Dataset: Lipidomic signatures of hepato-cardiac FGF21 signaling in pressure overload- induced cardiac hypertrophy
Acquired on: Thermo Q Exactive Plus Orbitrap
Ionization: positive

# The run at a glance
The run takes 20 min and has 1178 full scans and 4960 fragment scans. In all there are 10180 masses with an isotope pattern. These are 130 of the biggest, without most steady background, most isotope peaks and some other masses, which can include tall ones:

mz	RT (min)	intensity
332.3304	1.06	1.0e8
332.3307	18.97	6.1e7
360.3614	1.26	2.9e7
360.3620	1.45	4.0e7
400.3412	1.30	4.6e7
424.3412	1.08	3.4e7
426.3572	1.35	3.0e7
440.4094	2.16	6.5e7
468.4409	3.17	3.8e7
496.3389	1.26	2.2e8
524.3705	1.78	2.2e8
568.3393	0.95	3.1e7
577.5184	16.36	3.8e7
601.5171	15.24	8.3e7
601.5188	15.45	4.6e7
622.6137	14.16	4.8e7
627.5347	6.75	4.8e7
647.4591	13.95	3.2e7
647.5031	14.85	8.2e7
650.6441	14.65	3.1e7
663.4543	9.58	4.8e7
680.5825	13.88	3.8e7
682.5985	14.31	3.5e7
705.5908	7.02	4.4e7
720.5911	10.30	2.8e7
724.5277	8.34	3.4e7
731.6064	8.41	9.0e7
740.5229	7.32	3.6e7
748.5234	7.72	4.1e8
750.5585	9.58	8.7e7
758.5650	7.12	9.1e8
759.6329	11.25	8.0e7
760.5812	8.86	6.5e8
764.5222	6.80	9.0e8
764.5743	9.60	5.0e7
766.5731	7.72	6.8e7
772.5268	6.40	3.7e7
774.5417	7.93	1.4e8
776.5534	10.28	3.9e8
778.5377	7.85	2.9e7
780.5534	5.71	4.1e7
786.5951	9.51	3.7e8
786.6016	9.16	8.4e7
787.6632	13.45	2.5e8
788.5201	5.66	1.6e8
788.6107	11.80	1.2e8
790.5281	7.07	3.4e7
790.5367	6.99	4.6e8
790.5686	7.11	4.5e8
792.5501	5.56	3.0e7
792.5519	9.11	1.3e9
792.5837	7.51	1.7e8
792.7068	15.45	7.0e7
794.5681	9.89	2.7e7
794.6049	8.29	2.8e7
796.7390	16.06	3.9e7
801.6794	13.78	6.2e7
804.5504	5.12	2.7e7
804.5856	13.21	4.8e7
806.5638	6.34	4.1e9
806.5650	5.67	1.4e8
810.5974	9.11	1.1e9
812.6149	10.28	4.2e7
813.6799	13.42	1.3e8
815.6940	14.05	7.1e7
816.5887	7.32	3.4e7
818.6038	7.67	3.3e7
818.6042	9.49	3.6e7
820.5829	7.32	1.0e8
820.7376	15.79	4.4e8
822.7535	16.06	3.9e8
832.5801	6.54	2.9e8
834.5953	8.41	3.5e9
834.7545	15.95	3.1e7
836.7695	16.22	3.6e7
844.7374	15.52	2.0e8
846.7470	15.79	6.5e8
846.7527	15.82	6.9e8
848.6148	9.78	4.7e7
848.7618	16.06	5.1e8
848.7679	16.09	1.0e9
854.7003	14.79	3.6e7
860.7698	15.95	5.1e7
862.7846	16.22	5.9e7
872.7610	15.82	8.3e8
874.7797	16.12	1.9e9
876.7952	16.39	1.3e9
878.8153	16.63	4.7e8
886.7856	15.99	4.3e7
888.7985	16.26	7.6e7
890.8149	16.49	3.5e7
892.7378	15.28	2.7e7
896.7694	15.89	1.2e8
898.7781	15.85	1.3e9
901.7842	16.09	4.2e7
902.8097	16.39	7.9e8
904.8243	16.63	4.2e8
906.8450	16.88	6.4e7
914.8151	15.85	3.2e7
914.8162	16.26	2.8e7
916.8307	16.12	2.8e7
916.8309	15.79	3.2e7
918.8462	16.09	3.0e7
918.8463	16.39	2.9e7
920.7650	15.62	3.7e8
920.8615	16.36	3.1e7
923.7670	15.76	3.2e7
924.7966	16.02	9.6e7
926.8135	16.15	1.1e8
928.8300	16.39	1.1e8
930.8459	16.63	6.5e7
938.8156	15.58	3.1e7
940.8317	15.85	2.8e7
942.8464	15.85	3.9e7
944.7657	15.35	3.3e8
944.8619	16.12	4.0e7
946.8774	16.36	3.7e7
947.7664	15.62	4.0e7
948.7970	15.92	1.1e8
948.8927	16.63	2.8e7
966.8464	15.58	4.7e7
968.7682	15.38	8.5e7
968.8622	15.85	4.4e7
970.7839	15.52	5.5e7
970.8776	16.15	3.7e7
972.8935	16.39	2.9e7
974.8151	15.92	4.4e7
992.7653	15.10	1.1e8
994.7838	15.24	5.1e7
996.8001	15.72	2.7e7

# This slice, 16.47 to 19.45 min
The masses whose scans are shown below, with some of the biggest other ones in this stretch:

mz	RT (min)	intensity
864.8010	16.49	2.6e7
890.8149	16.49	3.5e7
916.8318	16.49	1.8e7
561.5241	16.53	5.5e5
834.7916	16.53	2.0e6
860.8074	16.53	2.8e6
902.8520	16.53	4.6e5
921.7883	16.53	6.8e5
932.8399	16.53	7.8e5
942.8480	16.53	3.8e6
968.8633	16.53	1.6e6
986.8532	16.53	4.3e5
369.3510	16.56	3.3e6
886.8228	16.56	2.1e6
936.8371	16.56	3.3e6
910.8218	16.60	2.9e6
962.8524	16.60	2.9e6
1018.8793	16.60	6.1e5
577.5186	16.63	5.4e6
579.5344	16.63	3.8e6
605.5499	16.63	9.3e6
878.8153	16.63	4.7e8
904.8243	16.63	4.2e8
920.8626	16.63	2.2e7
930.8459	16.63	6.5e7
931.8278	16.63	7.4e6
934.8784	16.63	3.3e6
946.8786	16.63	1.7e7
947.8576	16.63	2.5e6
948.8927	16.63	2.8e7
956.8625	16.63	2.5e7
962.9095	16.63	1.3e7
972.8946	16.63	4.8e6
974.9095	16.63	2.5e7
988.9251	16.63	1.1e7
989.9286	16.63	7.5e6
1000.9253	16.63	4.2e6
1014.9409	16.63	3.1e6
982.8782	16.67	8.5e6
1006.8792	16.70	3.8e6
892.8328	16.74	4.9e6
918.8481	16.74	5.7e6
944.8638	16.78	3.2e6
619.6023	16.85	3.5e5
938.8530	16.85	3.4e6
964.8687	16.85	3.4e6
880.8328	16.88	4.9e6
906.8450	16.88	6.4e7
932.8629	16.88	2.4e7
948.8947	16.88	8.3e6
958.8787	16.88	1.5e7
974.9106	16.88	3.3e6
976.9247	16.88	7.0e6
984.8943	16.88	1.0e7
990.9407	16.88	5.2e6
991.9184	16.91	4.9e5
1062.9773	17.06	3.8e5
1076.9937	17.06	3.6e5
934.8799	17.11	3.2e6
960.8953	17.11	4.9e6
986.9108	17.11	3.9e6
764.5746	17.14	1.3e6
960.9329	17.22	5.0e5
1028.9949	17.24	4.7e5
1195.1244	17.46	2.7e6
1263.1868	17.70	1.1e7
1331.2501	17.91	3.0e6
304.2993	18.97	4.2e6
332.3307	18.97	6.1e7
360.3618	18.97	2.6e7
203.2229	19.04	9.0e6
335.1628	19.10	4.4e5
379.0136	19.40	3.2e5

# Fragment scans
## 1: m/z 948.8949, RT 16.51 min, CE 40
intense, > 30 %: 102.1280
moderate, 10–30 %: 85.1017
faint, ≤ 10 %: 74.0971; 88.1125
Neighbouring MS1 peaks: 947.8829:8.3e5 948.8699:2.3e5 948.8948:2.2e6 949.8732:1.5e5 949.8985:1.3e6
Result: Tentative composition C60H118NO6+.
Peak formulas, by exact mass:
- m/z 85.1017 C6H13+

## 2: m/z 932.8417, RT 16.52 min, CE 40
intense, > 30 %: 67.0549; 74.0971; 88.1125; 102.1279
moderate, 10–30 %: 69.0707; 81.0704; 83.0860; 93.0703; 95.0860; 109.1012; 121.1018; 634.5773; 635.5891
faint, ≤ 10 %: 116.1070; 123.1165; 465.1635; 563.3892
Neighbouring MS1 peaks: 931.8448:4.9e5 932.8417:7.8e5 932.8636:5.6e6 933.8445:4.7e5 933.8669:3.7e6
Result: By mass alone: 123.1165 C9H15+, 121.1018 C9H13+, 109.1012 C8H13+, 102.1279 C6H16N+, 95.0860 C7H11+, 93.0703 C7H9+, 88.1125 C5H14N+, 83.0860 C6H11+, 81.0704 C6H9+, 74.0971 C4H12N+, 69.0707 C5H9+, 67.0549 C5H7+. Formula: undetermined. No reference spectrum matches. The spectrum may be mixed.

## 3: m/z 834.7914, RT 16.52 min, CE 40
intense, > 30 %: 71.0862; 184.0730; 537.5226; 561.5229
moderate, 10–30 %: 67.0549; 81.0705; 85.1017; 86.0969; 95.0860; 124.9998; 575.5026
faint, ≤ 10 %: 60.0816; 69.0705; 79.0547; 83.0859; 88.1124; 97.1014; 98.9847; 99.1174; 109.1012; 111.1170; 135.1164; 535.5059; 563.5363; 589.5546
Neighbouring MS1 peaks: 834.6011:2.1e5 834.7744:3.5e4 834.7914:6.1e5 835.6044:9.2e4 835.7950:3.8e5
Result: By mass alone: 109.1012 C8H13+, 95.0860 C7H11+, 86.0969 C5H12N+, 85.1017 C6H13+, 81.0705 C6H9+, 71.0862 C5H11+, 69.0705 C5H9+, 67.0549 C5H7+. Formula: undetermined. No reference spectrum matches.

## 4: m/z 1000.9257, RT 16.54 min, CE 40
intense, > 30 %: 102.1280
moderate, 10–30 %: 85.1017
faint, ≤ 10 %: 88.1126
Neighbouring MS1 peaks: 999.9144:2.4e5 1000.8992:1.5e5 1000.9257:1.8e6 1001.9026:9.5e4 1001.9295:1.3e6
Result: Tentative composition C64H122NO6+. Class: Glycerolipids.
Peak formulas, by exact mass:
- m/z 85.1017 C6H13+

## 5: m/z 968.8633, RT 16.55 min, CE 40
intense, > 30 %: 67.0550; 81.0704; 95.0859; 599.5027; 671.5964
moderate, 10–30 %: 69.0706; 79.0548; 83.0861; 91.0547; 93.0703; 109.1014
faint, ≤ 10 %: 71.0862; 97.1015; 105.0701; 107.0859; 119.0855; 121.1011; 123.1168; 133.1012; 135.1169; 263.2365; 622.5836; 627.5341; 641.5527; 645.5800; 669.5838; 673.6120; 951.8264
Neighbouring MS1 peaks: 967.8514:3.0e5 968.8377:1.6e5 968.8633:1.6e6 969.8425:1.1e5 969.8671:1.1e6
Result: Level 3: TG 59:5 | C62H110O6 | [M+NH4]+. Sum composition; the individual chains are not resolved.
Peak formulas, by exact mass:
- m/z 671.5964 C44H79O4+
- m/z 669.5838 C44H77O4+
- m/z 645.5800 C42H77O4+
- m/z 599.5027 C39H67O4+
- m/z 263.2365 C18H31O+
- m/z 135.1169 C10H15+
- m/z 123.1168 C9H15+
- m/z 121.1011 C9H13+
- m/z 119.0855 C9H11+
- m/z 109.1014 C8H13+
- m/z 107.0859 C8H11+
- m/z 105.0701 C8H9+
- m/z 97.1015 C7H13+
- m/z 95.0859 C7H11+
- m/z 93.0703 C7H9+
- m/z 91.0547 C7H7+
- m/z 83.0861 C6H11+
- m/z 81.0704 C6H9+
- m/z 79.0548 C6H7+
- m/z 69.0706 C5H9+
- m/z 67.0550 C5H7+

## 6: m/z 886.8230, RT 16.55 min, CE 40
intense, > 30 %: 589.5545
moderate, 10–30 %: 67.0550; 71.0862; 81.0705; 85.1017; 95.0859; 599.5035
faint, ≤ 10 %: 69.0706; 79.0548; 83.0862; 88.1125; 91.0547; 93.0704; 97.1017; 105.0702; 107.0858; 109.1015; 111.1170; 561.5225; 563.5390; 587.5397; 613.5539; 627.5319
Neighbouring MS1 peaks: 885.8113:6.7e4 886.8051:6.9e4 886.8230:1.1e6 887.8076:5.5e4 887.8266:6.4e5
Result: Tentative composition C57H108NO5+.
Peak formulas, by exact mass:
- m/z 589.5545 C39H73O3+
- m/z 587.5397 C39H71O3+
- m/z 561.5225 C37H69O3+
- m/z 109.1015 C8H13+
- m/z 97.1017 C7H13+
- m/z 95.0859 C7H11+
- m/z 93.0704 C7H9+
- m/z 85.1017 C6H13+
- m/z 83.0862 C6H11+
- m/z 81.0705 C6H9+
- m/z 79.0548 C6H7+
- m/z 71.0862 C5H11+
- m/z 69.0706 C5H9+
- m/z 67.0550 C5H7+

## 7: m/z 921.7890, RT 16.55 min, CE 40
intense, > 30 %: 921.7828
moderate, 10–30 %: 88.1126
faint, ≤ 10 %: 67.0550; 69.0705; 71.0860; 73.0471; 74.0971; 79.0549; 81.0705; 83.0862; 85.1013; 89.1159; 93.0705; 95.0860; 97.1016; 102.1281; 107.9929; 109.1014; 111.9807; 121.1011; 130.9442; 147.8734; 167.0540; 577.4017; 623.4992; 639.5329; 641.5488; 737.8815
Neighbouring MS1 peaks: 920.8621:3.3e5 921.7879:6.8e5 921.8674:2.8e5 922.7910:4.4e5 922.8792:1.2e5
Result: By mass alone: 121.1011 C9H13+, 109.1014 C8H13+, 102.1281 C6H16N+, 97.1016 C7H13+, 95.0860 C7H11+, 93.0705 C7H9+, 88.1126 C5H14N+, 85.1013 C6H13+, 83.0862 C6H11+, 81.0705 C6H9+, 79.0549 C6H7+, 74.0971 C4H12N+, 71.0860 C5H11+, 69.0705 C5H9+, 67.0550 C5H7+. Formula: undetermined. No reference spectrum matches.

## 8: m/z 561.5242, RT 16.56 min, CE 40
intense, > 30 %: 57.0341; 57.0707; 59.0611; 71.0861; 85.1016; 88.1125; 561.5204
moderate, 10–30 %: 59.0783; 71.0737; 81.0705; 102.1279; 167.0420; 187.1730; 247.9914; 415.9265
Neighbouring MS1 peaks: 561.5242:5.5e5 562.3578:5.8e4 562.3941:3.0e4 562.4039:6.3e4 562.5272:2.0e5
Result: By mass alone: 102.1279 C6H16N+, 88.1125 C5H14N+, 85.1016 C6H13+, 81.0705 C6H9+, 71.0861 C5H11+, 59.0611 C2H7N2+, 57.0707 C4H9+, 57.0341 C3H5O+. Formula: undetermined. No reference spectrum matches.

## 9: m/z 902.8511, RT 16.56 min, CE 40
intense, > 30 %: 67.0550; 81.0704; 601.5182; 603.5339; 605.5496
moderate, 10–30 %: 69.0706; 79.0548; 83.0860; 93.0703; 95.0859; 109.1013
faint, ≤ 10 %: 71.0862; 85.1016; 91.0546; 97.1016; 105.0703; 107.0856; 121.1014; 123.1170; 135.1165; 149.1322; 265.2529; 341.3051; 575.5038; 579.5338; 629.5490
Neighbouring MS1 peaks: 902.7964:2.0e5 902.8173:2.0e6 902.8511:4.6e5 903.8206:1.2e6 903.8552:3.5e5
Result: Tentative composition C58H112NO5+. The spectrum may be mixed.
Peak formulas, by exact mass:
- m/z 605.5496 C39H73O4+
- m/z 603.5339 C39H71O4+
- m/z 579.5338 C37H71O4+
- m/z 575.5038 C37H67O4+
- m/z 135.1165 C10H15+
- m/z 121.1014 C9H13+
- m/z 109.1013 C8H13+
- m/z 107.0856 C8H11+
- m/z 97.1016 C7H13+
- m/z 95.0859 C7H11+
- m/z 93.0703 C7H9+
- m/z 91.0546 C7H7+
- m/z 85.1016 C6H13+
- m/z 83.0860 C6H11+
- m/z 81.0704 C6H9+
- m/z 79.0548 C6H7+
- m/z 71.0862 C5H11+
- m/z 69.0706 C5H9+
- m/z 67.0550 C5H7+

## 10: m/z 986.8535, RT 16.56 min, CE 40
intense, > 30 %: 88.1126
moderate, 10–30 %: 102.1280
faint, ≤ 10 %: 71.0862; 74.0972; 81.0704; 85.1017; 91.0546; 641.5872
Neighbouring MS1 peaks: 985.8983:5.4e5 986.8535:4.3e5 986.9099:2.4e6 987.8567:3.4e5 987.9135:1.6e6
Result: Ion formula C65H112NO5+; adduct and structure open. Another ion of the same compound would help confirm this.
Peak formulas, by exact mass:
- m/z 102.1280 C6H16N+
- m/z 88.1126 C5H14N+
- m/z 85.1017 C6H13+
- m/z 74.0972 C4H12N+

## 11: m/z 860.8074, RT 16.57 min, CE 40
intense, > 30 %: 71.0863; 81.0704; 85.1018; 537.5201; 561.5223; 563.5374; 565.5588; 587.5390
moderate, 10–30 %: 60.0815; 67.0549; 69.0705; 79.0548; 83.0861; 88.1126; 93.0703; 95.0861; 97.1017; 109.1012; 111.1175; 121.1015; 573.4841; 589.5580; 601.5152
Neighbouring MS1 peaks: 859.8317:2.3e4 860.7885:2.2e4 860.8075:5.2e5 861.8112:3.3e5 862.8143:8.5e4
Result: Ion formula C55H106NO5+; adduct and structure open. Class: Glycerolipids.
Peak formulas, by exact mass:
- m/z 589.5580 C39H73O3+
- m/z 587.5390 C39H71O3+
- m/z 565.5588 C37H73O3+
- m/z 121.1015 C9H13+
- m/z 111.1175 C8H15+
- m/z 109.1012 C8H13+
- m/z 97.1017 C7H13+
- m/z 95.0861 C7H11+
- m/z 93.0703 C7H9+
- m/z 85.1018 C6H13+
- m/z 83.0861 C6H11+
- m/z 81.0704 C6H9+
- m/z 79.0548 C6H7+
- m/z 71.0863 C5H11+
- m/z 69.0705 C5H9+
- m/z 67.0549 C5H7+

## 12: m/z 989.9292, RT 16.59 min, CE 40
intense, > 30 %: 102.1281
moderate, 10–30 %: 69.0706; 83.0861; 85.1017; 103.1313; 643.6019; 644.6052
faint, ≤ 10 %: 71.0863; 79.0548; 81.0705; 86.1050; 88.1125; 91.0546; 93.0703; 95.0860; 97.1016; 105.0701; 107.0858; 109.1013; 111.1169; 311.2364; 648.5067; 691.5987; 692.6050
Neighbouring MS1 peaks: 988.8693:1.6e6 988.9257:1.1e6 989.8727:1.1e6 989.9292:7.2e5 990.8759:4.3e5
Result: Ion formula C63H122NO6+; adduct and structure open. What was isolated is the M+1 isotope of that ion. The spectrum may be mixed.

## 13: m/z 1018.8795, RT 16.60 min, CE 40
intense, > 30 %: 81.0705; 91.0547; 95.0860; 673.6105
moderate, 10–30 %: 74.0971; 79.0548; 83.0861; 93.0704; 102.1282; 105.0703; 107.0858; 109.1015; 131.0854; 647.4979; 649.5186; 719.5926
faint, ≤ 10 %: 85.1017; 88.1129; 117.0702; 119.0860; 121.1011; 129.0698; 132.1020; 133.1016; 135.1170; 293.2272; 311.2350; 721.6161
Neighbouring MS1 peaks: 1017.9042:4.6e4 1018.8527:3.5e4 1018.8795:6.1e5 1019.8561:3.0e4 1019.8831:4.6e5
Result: Ion formula C66H116NO6+; adduct and structure open.
Peak formulas, by exact mass:
- m/z 721.6161 C48H81O4+
- m/z 649.5186 C43H69O4+
- m/z 293.2272 C22H29+
- m/z 135.1170 C10H15+
- m/z 133.1016 C10H13+
- m/z 131.0854 C10H11+
- m/z 129.0698 C10H9+
- m/z 121.1011 C9H13+
- m/z 119.0860 C9H11+
- m/z 117.0702 C9H9+
- m/z 109.1015 C8H13+
- m/z 107.0858 C8H11+
- m/z 105.0703 C8H9+
- m/z 95.0860 C7H11+
- m/z 93.0704 C7H9+
- m/z 91.0547 C7H7+
- m/z 85.1017 C6H13+
- m/z 83.0861 C6H11+
- m/z 81.0705 C6H9+
- m/z 79.0548 C6H7+

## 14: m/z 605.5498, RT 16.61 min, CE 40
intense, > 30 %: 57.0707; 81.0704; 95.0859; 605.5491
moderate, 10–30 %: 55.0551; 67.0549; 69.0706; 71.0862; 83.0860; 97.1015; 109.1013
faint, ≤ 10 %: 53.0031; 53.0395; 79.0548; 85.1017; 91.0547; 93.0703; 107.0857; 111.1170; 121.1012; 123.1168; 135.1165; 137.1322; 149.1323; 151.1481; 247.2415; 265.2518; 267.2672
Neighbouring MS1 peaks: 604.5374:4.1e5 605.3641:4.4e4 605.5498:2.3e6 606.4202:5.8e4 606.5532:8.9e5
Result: Ion formula C39H73O4+; adduct and structure open. Class: Glycerolipids.
Peak formulas, by exact mass:
- m/z 605.5491 precursor
- m/z 265.2518 C18H33O+
- m/z 247.2415 C18H31+
- m/z 151.1481 C11H19+
- m/z 149.1323 C11H17+
- m/z 137.1322 C10H17+
- m/z 135.1165 C10H15+
- m/z 123.1168 C9H15+
- m/z 121.1012 C9H13+
- m/z 111.1170 C8H15+
- m/z 109.1013 C8H13+
- m/z 107.0857 C8H11+
- m/z 97.1015 C7H13+
- m/z 95.0859 C7H11+
- m/z 93.0703 C7H9+
- m/z 91.0547 C7H7+
- m/z 85.1017 C6H13+
- m/z 83.0860 C6H11+
- m/z 81.0704 C6H9+
- m/z 79.0548 C6H7+
- m/z 71.0862 C5H11+
- m/z 69.0706 C5H9+
- m/z 67.0549 C5H7+
- m/z 57.0707 C4H9+
- m/z 55.0551 C4H7+
- m/z 53.0395 C4H5+
- m/z 53.0031 C3HO+

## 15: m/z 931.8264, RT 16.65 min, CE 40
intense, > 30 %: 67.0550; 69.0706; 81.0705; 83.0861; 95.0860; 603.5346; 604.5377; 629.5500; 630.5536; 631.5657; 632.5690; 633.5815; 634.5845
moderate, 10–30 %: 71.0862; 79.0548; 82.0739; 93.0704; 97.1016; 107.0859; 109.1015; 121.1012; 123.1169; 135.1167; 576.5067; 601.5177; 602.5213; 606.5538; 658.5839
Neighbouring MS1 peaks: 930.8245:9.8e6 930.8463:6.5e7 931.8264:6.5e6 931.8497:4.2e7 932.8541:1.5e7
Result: By mass alone: 135.1167 C10H15+, 123.1169 C9H15+, 121.1012 C9H13+, 109.1015 C8H13+, 107.0859 C8H11+, 97.1016 C7H13+, 95.0860 C7H11+, 93.0704 C7H9+, 83.0861 C6H11+, 81.0705 C6H9+, 79.0548 C6H7+, 71.0862 C5H11+, 69.0706 C5H9+, 67.0550 C5H7+. Formula: undetermined. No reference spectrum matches. The spectrum may be mixed.

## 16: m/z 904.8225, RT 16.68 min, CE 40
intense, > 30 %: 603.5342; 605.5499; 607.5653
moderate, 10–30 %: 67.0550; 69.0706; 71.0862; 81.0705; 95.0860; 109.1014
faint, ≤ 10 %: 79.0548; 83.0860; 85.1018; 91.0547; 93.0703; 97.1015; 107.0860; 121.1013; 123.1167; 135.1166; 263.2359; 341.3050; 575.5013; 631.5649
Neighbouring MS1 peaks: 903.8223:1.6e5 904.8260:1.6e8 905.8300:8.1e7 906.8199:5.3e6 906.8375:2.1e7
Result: Tentative composition C57H108NO6+.

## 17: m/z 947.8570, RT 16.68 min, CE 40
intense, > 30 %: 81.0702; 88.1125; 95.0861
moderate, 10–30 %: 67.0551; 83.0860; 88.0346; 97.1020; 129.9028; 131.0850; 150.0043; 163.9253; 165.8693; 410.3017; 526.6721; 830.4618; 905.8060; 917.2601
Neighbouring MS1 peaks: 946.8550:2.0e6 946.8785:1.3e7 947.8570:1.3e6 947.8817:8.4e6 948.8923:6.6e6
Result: By mass alone: 97.1020 C7H13+, 95.0861 C7H11+, 88.1125 C5H14N+, 83.0860 C6H11+, 81.0702 C6H9+, 67.0551 C5H7+. Formula: undetermined. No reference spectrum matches. The spectrum may be mixed.

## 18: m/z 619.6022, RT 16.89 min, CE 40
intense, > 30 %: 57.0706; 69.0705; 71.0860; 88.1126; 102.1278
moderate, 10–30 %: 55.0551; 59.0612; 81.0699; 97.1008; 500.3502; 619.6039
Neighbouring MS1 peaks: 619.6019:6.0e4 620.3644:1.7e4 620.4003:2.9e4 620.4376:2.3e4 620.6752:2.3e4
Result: By mass alone: 102.1278 C6H16N+, 97.1008 C7H13+, 88.1126 C5H14N+, 81.0699 C6H9+, 71.0860 C5H11+, 69.0705 C5H9+, 59.0612 C2H7N2+, 57.0706 C4H9+, 55.0551 C4H7+. Formula: undetermined. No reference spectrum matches.

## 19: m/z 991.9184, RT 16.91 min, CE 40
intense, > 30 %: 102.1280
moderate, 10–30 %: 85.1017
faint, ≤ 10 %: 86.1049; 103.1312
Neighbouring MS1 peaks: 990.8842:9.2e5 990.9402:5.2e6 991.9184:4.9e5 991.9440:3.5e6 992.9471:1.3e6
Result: By mass alone: 102.1280 C6H16N+, 85.1017 C6H13+. Formula: undetermined. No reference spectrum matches. The spectrum may be mixed.

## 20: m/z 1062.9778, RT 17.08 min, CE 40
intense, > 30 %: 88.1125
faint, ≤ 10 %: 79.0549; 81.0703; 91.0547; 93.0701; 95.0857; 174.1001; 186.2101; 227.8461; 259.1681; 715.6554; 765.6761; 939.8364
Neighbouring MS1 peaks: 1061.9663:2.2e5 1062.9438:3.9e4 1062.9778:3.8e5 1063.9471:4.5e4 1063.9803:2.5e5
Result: By mass alone: 91.0547 C7H7+, 88.1125 C5H14N+, 81.0703 C6H9+. Formula: undetermined. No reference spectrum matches.

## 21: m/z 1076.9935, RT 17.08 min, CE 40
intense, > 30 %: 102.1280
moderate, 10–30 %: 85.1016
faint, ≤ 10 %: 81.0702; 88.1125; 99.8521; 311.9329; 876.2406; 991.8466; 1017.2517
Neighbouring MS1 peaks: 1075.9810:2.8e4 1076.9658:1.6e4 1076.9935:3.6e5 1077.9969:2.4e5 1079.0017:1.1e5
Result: By mass alone: 102.1280 C6H16N+, 88.1125 C5H14N+, 85.1016 C6H13+. Formula: undetermined. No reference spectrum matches.

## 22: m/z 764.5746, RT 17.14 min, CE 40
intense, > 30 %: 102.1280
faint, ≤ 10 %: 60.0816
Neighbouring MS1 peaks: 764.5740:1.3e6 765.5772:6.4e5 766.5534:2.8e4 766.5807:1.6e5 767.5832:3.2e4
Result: By mass alone: 102.1280 C6H16N+, 60.0816 C3H10N+. Formula: undetermined. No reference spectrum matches.

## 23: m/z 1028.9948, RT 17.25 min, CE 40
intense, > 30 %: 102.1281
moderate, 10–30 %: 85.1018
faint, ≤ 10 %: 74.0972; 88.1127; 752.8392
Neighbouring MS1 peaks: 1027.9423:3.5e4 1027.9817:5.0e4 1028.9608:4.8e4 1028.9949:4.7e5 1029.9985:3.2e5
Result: By mass alone: 102.1281 C6H16N+, 85.1018 C6H13+. Formula: undetermined. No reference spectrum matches.

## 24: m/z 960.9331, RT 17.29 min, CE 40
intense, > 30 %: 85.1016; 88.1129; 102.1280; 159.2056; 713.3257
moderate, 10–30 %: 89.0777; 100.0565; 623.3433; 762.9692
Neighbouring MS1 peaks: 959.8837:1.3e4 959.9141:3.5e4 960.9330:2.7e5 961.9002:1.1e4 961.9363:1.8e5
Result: By mass alone: 102.1280 C6H16N+, 88.1129 C5H14N+, 85.1016 C6H13+. Formula: undetermined. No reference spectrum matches.

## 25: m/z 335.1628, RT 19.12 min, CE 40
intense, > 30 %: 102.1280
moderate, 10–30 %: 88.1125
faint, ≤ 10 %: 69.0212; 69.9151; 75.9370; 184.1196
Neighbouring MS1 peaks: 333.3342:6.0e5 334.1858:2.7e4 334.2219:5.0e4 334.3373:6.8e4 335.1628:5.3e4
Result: By mass alone: 102.1280 C6H16N+, 88.1125 C5H14N+. Ranked ion formulas (unconfirmed): C14H27N2O5S+, score 0.15. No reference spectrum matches.

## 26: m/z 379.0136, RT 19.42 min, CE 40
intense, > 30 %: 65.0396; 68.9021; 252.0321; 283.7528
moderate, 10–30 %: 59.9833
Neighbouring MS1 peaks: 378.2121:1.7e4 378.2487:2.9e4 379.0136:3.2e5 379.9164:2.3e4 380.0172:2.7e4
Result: Reads as inorganic or metal-containing ion.

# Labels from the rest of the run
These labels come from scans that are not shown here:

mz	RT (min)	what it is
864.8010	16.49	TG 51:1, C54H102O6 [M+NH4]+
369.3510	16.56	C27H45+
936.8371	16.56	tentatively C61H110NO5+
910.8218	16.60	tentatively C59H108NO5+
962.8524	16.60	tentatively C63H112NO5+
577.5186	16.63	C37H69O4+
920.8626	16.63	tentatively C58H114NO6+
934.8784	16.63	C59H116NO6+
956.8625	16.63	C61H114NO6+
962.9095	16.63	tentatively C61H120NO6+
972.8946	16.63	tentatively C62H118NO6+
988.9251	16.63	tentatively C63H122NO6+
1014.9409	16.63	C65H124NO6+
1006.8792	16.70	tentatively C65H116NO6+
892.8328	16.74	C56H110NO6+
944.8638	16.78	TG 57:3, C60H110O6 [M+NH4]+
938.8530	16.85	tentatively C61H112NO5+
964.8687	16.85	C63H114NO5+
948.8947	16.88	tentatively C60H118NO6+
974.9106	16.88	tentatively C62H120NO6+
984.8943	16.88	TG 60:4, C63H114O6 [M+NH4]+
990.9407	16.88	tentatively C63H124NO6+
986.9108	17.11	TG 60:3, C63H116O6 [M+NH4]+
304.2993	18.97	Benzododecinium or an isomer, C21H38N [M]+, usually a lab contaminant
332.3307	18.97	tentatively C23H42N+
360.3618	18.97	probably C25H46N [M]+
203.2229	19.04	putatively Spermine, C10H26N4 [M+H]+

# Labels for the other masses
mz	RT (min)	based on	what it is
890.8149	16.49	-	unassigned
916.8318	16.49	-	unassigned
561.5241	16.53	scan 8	unassigned
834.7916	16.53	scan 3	unassigned
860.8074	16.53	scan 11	C55H106NO5+
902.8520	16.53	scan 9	tentatively C58H112NO5+ (the spectrum may be mixed)
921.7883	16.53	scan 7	unassigned
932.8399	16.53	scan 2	unassigned
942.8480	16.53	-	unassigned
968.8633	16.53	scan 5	TG 59:5, C62H110O6 [M+NH4]+
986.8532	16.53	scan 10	probably C65H112NO5+
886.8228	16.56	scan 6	tentatively C57H108NO5+
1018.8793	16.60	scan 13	C66H116NO6+
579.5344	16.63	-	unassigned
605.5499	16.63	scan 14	C39H73O4+
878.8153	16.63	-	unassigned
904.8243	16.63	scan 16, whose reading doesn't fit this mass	unassigned
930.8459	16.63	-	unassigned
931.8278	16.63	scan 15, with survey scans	probably an isotope peak of 930.8260
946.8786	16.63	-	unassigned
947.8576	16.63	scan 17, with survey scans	probably an isotope peak of 945.8579
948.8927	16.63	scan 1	tentatively C60H118NO6+
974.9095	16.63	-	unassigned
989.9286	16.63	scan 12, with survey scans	probably an isotope peak of 988.9251
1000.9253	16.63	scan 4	tentatively C64H122NO6+
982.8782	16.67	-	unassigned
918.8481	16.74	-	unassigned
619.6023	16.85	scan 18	unassigned
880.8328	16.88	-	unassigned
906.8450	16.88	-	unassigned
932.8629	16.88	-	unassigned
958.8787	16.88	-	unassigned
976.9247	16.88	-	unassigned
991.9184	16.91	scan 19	unassigned
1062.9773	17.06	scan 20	unassigned
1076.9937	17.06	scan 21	unassigned
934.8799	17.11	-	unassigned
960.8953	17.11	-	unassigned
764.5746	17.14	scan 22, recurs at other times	unassigned (perhaps background, or a peak's tail)
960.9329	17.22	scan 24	unassigned
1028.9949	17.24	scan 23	unassigned
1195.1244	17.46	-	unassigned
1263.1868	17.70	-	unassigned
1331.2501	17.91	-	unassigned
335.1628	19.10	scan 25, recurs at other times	unassigned (perhaps background, or a peak's tail)
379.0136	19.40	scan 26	probably an inorganic or metal-containing ion